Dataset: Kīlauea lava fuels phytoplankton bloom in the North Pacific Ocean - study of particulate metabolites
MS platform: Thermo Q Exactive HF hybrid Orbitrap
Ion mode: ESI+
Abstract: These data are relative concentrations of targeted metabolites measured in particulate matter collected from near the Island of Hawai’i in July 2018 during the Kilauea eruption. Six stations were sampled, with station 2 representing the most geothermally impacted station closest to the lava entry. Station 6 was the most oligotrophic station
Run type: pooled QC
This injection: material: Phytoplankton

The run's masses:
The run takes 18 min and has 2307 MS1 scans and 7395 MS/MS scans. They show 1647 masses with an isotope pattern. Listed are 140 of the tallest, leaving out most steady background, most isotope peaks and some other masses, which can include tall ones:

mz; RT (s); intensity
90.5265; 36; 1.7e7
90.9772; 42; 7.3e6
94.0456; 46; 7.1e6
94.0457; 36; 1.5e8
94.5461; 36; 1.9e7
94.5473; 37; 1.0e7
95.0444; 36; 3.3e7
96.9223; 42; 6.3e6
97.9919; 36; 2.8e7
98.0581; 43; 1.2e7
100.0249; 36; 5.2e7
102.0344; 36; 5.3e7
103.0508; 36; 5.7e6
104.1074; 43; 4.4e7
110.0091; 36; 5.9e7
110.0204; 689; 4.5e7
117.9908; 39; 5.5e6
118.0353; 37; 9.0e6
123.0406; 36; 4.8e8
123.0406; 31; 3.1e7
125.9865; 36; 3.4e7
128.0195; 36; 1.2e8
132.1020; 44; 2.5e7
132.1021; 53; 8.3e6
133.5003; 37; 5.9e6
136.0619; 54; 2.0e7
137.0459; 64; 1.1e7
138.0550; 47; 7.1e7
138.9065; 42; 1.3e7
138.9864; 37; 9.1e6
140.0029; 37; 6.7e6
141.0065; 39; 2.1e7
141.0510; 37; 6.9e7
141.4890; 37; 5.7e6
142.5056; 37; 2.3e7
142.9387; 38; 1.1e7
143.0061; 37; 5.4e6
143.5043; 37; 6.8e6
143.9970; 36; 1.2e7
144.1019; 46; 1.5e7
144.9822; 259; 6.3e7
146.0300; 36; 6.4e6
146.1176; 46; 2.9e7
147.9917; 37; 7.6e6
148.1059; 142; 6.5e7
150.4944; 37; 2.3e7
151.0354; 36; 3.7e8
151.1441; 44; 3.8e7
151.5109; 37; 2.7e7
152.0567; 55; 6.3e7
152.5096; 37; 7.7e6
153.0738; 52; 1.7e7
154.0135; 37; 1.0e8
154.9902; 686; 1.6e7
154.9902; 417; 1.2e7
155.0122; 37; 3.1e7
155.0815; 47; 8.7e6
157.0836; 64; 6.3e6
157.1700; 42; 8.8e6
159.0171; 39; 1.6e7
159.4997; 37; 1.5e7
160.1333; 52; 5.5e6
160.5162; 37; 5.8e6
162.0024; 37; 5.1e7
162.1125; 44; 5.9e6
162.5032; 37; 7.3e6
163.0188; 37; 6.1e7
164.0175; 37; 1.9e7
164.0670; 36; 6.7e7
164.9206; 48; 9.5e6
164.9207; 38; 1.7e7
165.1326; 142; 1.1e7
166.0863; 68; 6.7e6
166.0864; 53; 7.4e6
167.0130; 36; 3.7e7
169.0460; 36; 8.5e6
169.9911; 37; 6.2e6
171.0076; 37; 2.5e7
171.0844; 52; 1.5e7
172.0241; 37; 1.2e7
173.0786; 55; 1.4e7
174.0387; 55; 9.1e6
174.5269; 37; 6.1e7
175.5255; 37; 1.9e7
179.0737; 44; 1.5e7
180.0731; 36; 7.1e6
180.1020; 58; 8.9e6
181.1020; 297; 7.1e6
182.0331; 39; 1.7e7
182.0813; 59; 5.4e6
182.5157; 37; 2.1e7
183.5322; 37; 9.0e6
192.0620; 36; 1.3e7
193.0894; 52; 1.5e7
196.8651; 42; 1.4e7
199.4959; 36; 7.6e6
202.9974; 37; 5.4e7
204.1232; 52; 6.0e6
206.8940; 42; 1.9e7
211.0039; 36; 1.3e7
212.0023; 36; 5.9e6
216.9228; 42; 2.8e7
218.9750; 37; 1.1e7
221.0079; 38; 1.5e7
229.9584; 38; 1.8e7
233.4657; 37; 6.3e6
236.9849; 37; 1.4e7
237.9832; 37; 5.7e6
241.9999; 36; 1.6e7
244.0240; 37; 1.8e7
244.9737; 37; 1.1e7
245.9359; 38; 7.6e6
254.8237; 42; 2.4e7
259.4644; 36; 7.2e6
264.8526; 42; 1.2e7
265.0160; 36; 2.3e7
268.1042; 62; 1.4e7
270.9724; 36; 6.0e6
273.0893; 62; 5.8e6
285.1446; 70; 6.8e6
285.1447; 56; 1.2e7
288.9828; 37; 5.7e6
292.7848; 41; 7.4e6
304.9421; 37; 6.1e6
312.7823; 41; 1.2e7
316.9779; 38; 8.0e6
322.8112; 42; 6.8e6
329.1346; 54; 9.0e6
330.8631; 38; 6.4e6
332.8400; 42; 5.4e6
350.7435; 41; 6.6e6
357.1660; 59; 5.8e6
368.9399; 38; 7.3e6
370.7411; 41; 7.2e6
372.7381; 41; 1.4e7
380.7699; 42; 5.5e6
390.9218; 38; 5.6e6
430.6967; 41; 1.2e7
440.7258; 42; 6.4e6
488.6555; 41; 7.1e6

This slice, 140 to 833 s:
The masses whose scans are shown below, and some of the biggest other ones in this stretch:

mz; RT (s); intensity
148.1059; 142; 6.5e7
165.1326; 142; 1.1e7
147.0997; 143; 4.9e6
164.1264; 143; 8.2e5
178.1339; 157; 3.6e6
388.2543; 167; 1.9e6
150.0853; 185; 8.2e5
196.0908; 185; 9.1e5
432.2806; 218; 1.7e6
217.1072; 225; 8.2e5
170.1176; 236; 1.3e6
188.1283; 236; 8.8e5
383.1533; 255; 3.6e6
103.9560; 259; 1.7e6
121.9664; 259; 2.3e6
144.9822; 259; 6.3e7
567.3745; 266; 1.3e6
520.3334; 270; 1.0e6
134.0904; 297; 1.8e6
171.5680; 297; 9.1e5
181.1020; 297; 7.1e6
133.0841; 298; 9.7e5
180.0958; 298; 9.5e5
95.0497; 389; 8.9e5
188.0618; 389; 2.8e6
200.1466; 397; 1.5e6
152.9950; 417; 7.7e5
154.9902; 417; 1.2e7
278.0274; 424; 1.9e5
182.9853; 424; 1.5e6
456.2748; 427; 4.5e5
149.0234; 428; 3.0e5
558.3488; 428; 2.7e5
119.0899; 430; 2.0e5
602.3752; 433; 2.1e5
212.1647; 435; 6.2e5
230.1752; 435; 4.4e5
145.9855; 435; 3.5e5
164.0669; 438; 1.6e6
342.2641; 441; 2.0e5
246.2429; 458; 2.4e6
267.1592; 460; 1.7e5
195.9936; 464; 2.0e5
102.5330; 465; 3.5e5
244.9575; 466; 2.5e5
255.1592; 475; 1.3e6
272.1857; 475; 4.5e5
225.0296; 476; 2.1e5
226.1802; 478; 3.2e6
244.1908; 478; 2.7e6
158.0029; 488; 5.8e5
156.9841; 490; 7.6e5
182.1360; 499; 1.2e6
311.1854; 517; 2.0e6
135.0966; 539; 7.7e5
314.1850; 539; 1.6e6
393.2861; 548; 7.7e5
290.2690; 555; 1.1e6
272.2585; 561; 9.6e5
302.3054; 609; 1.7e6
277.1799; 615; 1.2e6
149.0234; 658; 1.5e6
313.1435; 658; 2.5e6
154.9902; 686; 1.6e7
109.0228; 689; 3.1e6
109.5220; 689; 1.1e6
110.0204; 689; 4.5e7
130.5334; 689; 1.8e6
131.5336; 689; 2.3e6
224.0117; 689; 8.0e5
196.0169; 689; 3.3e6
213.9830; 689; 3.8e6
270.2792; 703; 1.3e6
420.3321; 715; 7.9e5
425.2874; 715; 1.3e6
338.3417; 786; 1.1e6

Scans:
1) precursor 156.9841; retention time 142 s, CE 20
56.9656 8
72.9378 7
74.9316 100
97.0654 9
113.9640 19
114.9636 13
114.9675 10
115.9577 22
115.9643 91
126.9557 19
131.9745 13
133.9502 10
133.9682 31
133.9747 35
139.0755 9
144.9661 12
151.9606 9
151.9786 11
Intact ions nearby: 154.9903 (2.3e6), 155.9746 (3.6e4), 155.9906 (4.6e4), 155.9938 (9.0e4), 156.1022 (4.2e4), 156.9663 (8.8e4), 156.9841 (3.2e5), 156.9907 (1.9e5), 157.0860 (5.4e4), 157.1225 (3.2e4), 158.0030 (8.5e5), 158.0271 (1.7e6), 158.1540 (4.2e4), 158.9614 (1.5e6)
Reads as inorganic or metal-containing ion. Confidence 0.80. The spectrum may be mixed.

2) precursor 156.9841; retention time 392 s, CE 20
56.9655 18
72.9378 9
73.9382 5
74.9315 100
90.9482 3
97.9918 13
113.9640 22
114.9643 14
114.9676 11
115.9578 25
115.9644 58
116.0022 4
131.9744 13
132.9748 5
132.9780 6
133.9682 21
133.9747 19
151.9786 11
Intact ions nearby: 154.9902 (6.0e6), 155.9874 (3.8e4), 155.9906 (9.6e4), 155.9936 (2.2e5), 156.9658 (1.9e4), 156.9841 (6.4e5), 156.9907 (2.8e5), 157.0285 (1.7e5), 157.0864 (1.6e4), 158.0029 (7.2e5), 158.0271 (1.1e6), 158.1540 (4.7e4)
Reads as inorganic or metal-containing ion. Confidence 0.80.

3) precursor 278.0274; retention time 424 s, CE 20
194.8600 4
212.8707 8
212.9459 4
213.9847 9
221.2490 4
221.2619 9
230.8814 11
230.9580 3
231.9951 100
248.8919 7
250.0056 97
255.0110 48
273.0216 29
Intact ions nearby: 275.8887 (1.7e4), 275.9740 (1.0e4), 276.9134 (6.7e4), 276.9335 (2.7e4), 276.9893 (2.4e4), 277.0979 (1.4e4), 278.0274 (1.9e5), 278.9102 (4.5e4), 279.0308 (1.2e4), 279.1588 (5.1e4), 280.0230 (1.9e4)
Reads as metal adduct ion. Confidence 0.59.

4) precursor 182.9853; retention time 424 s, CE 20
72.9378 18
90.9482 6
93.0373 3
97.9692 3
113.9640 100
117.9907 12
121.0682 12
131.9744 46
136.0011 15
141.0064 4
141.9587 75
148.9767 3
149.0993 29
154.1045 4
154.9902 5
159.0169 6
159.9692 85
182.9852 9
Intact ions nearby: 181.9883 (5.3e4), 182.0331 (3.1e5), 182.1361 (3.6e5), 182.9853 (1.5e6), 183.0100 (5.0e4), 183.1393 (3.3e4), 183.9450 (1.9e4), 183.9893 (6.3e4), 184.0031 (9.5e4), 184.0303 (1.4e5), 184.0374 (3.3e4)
Reads as inorganic or metal-containing ion. Confidence 0.80.

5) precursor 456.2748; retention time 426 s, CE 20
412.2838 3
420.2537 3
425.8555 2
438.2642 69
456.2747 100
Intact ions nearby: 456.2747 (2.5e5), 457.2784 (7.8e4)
Composition C27H38NO5+; not identified further. Confidence 0.93.
Annotated peaks: 456.2747 = C27H38NO5+ (precursor) | 438.2642 = C27H36NO4+ loss of H2O | 420.2537 = C27H34NO3+ loss of 2 H2O

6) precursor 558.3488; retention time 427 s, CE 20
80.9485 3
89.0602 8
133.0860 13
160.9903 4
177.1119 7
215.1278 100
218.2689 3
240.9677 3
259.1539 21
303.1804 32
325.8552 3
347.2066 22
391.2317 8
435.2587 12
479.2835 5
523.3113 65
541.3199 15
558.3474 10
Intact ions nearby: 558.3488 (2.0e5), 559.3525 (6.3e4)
Ion C25H52NO12+, likely [M+NH4]+ of C25H48O12; structure open. Confidence 0.95.
Annotated peaks: 558.3474 = C25H52NO12+ (precursor) | 523.3113 = C25H47O11+ loss of H2O + NH3 | 303.1804 = C15H27O6+ | 259.1539 = C13H23O5+ | 215.1278 = C11H19O4+ | 177.1119 = C8H17O4+ | 133.0860 = C6H13O3+ | 89.0602 = C4H9O2+
Structure candidates for C25H48O12 [M+NH4]+, most likely first: O=C(O)CCCCCCCC(=O)OCCOCCOCCOCCOCCOCCOCCOCCO (in silico): 13% | O=C(CCCCCCCC(=O)OCCOCCOCCOCCO)OCCOCCOCCOCCO (in silico): 9% | none of these: 78%

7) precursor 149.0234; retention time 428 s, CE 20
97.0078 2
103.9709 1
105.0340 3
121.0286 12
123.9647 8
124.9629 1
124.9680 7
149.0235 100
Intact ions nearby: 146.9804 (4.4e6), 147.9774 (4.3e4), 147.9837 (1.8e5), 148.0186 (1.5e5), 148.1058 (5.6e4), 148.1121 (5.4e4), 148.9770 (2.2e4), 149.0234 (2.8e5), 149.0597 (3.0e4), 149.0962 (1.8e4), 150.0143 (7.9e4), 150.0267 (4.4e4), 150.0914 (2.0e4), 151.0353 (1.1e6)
Best ion formula, uncertain: C8H5O3+.

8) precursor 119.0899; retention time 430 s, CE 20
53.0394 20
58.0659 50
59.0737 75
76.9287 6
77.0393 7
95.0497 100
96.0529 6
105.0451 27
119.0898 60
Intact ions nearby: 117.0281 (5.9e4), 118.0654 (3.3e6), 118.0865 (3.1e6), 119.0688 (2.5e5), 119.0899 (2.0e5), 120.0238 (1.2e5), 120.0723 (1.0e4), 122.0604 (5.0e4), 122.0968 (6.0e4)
Unknown. The spectrum may be mixed.

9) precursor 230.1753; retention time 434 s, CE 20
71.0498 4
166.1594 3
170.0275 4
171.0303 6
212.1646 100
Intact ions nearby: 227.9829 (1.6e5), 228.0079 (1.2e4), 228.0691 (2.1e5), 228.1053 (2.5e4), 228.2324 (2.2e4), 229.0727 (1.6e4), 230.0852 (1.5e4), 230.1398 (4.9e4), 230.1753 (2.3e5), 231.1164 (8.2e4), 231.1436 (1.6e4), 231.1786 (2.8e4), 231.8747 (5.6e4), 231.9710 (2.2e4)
Composition C12H24NO3+; not identified further. Confidence 0.93.
Annotated peaks: 212.1646 = C12H22NO2+ loss of H2O

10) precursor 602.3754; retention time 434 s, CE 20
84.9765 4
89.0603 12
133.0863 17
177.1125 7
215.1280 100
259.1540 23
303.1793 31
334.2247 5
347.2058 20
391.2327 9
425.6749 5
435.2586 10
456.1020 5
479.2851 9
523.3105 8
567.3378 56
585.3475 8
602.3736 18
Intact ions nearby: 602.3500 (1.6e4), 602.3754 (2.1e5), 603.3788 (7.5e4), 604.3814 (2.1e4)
Ion C27H56NO13+, likely [M+NH4]+ of C27H52O13; structure open. Confidence 0.94.
Annotated peaks: 602.3736 = C27H56NO13+ (precursor) | 567.3378 = C27H51O12+ loss of H2O + NH3 | 259.1540 = C13H23O5+ | 215.1280 = C11H19O4+ | 177.1125 = C8H17O4+ | 133.0863 = C6H13O3+ | 89.0603 = C4H9O2+
Structure candidates for C27H52O13 [M+NH4]+, most likely first: O=C(O)CCCCCCCC(=O)OCCOCCOCCOCCOCCOCCOCCOCCOCCO (in silico): 19% | none of these: 81%

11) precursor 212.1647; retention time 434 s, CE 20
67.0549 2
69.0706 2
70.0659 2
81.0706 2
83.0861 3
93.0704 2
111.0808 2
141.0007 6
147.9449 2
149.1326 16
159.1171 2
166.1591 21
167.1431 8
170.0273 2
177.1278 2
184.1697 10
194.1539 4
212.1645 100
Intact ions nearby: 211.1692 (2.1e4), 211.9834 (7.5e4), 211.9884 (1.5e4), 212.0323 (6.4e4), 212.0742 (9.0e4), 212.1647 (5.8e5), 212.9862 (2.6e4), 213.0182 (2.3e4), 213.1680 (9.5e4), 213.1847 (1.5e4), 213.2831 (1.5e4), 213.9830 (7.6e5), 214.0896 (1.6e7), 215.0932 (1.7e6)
Comes out with scan 9, whose fragments include this mass, so it may be a piece formed before the scan. From this scan alone: Composition C12H22NO2+; not identified further. Confidence 1.00.
Annotated peaks: 212.1645 = C12H22NO2+ (precursor) | 194.1539 = C12H20NO+ loss of H2O | 184.1697 = C11H22NO+ loss of CO | 177.1278 = C12H17O+ loss of H2O + NH3 | 167.1431 = C11H19O+ loss of CH3NO | 166.1591 = C11H20N+ loss of CH2O2 | 159.1171 = C12H15+ loss of 2 H2O + NH3 | 149.1326 = C11H17+ loss of CH5NO2 | 111.0808 = C7H11O+ | 93.0704 = C7H9+ | 83.0861 = C6H11+ | 81.0706 = C6H9+ | 70.0659 = C4H8N+ | 69.0706 = C5H9+ | 67.0549 = C5H7+

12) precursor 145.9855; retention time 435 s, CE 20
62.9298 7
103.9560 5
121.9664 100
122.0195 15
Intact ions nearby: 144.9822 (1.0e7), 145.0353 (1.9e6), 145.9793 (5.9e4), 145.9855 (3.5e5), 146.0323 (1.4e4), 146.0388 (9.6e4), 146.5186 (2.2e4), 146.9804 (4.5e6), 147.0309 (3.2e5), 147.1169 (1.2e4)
Reads as inorganic or metal-containing ion. Confidence 0.80.

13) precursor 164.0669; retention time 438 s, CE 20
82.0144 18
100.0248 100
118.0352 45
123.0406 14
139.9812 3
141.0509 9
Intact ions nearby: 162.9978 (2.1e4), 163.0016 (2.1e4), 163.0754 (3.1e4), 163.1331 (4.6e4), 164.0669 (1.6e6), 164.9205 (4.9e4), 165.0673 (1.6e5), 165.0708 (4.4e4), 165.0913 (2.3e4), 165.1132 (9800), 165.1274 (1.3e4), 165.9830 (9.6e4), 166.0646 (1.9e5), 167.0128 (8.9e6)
Probably not a sample metabolite as such: magnesium adduct ion, MgC6H10N3O+. Confidence 0.56.

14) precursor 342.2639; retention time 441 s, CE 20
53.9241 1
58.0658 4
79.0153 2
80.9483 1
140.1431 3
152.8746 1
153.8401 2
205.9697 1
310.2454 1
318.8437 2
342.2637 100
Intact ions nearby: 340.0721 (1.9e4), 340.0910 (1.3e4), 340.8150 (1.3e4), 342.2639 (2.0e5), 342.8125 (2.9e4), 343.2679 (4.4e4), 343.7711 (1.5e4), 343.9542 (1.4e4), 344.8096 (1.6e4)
Best ion formula, uncertain: C19H36NO4+.

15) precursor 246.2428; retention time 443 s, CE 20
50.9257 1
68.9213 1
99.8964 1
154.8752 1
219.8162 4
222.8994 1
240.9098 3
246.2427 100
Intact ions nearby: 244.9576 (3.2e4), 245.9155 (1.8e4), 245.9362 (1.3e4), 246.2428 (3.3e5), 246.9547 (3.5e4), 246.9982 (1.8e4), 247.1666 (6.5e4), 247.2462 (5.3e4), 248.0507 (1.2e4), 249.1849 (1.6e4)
Best ion formula, uncertain: C14H32NO2+.

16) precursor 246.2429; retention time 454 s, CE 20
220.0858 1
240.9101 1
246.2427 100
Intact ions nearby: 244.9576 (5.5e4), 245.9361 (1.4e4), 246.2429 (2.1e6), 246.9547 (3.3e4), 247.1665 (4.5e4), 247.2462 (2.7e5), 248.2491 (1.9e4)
Composition C14H32NO2+; not identified further. This scan alone may not settle the call.

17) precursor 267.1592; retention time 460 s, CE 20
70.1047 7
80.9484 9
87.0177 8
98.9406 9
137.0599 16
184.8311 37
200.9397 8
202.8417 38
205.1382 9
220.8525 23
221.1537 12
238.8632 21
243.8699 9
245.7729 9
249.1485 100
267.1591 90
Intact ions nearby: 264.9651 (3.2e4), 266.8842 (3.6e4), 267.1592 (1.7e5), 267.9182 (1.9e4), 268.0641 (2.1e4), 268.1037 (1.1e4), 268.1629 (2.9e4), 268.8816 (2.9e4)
Composition C15H23O4+; not identified further. Confidence 0.96.
Annotated peaks: 267.1591 = C15H23O4+ (precursor) | 249.1485 = C15H21O3+ loss of H2O | 221.1537 = C14H21O2+ loss of CH2O2 | 137.0599 = C8H9O2+
Structure candidates for C15H22O4 [M+H]+, most likely first: 2,4-dihydroxy-6-octylbenzoic acid, CCCCCCCCc1cc(O)cc(O)c1C(=O)O: 14% | none of these: 86%

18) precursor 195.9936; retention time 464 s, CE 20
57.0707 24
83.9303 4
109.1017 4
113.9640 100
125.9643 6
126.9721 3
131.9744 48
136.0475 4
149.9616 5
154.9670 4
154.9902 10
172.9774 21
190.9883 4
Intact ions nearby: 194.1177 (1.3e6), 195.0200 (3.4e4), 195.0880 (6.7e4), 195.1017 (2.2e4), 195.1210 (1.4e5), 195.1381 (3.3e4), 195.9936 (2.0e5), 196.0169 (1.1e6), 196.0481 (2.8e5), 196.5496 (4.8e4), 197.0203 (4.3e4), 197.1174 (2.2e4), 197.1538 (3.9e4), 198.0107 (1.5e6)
Reads as inorganic or metal-containing ion. Confidence 0.80. The spectrum may be mixed.

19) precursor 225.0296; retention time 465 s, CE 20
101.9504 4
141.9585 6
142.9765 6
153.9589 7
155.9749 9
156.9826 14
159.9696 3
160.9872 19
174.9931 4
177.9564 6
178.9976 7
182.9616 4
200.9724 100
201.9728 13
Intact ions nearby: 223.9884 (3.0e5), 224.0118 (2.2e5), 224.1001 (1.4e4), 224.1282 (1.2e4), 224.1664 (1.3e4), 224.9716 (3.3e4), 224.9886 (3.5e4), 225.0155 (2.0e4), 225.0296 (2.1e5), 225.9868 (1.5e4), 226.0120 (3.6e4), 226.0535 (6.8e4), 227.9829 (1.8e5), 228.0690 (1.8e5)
Reads as inorganic or metal-containing ion. Confidence 0.80.

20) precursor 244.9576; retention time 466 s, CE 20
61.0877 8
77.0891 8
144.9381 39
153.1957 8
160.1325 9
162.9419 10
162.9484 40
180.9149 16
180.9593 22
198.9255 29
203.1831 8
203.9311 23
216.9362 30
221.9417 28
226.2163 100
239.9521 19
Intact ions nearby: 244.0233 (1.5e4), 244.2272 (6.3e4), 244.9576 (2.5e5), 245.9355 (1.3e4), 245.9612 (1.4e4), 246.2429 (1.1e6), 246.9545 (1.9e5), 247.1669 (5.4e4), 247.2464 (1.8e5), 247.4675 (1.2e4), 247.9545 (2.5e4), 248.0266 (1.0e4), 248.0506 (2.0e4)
Reads as inorganic or metal-containing ion. Confidence 0.65.

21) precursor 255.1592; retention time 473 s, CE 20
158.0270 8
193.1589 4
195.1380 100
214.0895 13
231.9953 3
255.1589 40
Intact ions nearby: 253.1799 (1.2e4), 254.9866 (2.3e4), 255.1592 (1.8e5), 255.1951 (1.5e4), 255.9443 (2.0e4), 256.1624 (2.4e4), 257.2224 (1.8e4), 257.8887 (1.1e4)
Best ion formula, uncertain: C14H23O4+. Confidence 0.81.
Annotated peaks: 255.1589 = C14H23O4+ (precursor) | 195.1380 = C12H19O2+ loss of C2H4O2 | 193.1589 = C13H21O+ loss of CH2O3

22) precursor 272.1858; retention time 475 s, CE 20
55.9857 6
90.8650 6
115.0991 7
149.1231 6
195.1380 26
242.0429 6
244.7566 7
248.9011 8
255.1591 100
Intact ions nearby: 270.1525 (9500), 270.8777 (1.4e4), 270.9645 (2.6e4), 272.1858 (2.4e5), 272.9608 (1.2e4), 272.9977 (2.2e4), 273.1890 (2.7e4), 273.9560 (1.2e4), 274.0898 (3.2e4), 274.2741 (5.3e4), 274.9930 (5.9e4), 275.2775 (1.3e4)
Composition C14H26NO4+; not identified further. Confidence 0.92.
Annotated peaks: 255.1591 = C14H23O4+ loss of NH3 | 195.1380 = C12H19O2+ loss of C2H7NO2
Structure candidates for C14H22O4 [M+NH4]+, most likely first: diethyl bicyclo[2.2.2]octane-1,4-dicarboxylate, CCOC(=O)C12CCC(C(=O)OCC)(CC1)CC2: 11% | none of these: 89%

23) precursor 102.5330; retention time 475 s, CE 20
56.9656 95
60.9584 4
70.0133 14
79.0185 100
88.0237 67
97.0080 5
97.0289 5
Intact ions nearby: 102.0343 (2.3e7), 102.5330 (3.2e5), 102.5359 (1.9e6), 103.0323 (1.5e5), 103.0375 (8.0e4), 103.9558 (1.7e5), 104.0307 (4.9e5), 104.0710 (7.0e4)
No annotation. The spectrum may be mixed.

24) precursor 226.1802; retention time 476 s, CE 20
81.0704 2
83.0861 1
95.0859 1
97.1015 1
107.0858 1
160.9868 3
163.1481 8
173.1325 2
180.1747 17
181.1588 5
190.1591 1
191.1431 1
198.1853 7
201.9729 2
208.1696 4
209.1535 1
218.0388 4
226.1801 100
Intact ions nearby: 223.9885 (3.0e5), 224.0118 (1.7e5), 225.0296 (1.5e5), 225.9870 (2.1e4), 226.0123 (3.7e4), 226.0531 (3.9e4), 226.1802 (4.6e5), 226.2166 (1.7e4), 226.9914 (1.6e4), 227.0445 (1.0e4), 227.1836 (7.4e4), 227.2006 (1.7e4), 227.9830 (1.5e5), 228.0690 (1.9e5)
Composition C13H24NO2+; not identified further. Confidence 1.00.
Annotated peaks: 226.1801 = C13H24NO2+ (precursor) | 209.1535 = C13H21O2+ loss of NH3 | 208.1696 = C13H22NO+ loss of H2O | 198.1853 = C12H24NO+ loss of CO | 191.1431 = C13H19O+ loss of H2O + NH3 | 190.1591 = C13H20N+ loss of 2 H2O | 181.1588 = C12H21O+ loss of CH3NO | 180.1747 = C12H22N+ loss of CH2O2 | 173.1325 = C13H17+ loss of 2 H2O + NH3 | 163.1481 = C12H19+ loss of CH5NO2 | 107.0858 = C8H11+ | 97.1015 = C7H13+ | 95.0859 = C7H11+ | 83.0861 = C6H11+ | 81.0704 = C6H9+

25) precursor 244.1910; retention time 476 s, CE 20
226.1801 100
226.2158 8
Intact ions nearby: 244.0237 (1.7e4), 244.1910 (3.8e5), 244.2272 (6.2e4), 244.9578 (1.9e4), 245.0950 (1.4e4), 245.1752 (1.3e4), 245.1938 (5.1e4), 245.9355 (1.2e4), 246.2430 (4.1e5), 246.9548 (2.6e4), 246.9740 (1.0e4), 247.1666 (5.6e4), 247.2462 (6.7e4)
Ion C13H26NO3+, likely [M+H]+ of C13H25NO3; structure open. Confidence 0.96.
Annotated peaks: 226.1801 = C13H24NO2+ loss of H2O

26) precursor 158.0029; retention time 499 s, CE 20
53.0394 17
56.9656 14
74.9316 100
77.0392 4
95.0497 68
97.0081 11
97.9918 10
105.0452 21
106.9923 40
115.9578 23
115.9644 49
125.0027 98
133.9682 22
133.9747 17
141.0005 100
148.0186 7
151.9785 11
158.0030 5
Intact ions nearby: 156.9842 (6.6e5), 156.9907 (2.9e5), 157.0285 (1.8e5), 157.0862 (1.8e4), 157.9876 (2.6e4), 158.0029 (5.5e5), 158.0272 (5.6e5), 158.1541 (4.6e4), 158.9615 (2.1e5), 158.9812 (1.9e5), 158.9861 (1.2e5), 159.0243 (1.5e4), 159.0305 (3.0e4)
Unknown. The spectrum may be mixed.

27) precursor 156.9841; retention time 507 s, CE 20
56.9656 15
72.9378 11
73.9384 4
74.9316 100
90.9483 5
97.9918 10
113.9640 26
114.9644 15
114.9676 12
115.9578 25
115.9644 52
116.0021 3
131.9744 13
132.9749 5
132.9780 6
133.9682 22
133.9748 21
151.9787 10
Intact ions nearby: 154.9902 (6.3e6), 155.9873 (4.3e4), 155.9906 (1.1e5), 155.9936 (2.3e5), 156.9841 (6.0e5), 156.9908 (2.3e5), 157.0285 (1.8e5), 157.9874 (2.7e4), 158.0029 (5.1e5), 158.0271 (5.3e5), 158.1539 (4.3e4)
Reads as inorganic or metal-containing ion. Confidence 0.80.

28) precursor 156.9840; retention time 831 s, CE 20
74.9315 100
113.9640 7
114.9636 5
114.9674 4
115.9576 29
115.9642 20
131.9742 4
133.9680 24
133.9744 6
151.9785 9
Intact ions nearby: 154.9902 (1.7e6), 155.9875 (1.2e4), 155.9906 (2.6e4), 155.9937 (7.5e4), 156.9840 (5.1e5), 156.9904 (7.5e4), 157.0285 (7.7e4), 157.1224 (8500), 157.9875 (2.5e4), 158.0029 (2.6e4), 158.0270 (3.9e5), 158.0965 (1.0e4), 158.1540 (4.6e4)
Reads as inorganic or metal-containing ion. Confidence 0.80.

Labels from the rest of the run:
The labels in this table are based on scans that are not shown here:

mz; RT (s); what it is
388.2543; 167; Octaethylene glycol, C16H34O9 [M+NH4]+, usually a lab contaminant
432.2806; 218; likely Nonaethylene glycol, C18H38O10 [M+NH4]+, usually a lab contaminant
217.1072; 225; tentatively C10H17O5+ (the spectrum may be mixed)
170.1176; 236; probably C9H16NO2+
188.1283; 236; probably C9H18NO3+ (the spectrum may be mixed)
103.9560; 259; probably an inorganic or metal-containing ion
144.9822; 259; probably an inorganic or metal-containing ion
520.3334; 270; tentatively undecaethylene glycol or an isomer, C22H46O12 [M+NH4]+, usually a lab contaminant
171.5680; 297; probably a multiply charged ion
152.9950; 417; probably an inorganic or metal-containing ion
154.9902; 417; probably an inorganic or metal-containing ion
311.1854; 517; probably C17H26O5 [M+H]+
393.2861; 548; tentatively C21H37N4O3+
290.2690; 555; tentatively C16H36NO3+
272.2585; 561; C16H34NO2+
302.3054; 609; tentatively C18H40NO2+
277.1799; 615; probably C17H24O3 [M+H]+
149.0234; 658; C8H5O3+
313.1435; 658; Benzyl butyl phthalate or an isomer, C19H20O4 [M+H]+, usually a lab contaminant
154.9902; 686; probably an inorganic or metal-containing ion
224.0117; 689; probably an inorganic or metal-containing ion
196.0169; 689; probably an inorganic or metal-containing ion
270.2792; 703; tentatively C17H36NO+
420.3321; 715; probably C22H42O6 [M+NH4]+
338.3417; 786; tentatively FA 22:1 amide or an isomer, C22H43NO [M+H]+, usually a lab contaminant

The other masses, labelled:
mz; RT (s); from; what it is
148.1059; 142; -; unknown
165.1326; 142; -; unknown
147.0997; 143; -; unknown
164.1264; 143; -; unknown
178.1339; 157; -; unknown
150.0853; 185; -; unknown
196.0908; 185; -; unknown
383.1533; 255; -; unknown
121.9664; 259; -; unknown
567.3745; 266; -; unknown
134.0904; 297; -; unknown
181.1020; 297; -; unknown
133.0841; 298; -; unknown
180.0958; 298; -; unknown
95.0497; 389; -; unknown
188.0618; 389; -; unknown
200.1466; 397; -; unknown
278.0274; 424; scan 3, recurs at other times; probably a metal adduct ion (perhaps background, or a peak's tail)
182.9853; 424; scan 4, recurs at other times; probably an inorganic or metal-containing ion (perhaps background, or a peak's tail)
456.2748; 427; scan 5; C27H38NO5+
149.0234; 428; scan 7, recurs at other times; tentatively C8H5O3+ (perhaps background, or a peak's tail)
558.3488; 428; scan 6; probably C25H48O12 [M+NH4]+
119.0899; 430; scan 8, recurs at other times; unknown (perhaps background, or a peak's tail)
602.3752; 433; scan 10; probably C27H52O13 [M+NH4]+
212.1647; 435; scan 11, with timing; C12H22NO2+, probably an in-source fragment of the molecule that gives 230.1752 (C12H24NO3+)
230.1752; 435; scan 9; C12H24NO3+
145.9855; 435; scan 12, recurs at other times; probably an inorganic or metal-containing ion (perhaps background, or a peak's tail)
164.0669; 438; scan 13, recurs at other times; probably a magnesium adduct ion (perhaps background, or a peak's tail)
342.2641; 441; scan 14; tentatively C19H36NO4+
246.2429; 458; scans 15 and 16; tentatively C14H32NO2+
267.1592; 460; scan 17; C15H23O4+
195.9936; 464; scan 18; probably an inorganic or metal-containing ion
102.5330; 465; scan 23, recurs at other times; unknown (perhaps background, or a peak's tail)
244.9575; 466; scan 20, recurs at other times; probably an inorganic or metal-containing ion (perhaps background, or a peak's tail)
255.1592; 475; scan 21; tentatively C14H23O4+
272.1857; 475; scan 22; C14H26NO4+
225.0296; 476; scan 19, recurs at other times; probably an inorganic or metal-containing ion (perhaps background, or a peak's tail)
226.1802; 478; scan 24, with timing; C13H24NO2+, probably an in-source fragment of the molecule that gives 244.1908 (C13H25NO3)
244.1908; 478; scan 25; probably C13H25NO3 [M+H]+
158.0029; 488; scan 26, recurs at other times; unknown (perhaps background, or a peak's tail)
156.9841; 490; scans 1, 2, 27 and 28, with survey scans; probably an isotope peak of 154.9902
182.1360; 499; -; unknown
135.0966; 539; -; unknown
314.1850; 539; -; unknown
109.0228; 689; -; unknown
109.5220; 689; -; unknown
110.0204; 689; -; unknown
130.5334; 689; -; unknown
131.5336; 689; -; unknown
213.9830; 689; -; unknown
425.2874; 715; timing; probably [M+Na]+ of the molecule that gives 420.3321 (C22H42O6)

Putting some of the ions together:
- At 478 s, 2 masses probably come from one molecule, C13H25NO3: 244.1908 [M+H]+ and 226.1802 fragment.
- At 715 s, 2 masses probably come from one molecule, C22H42O6: 420.3321 [M+NH4]+ and 425.2874 [M+Na]+.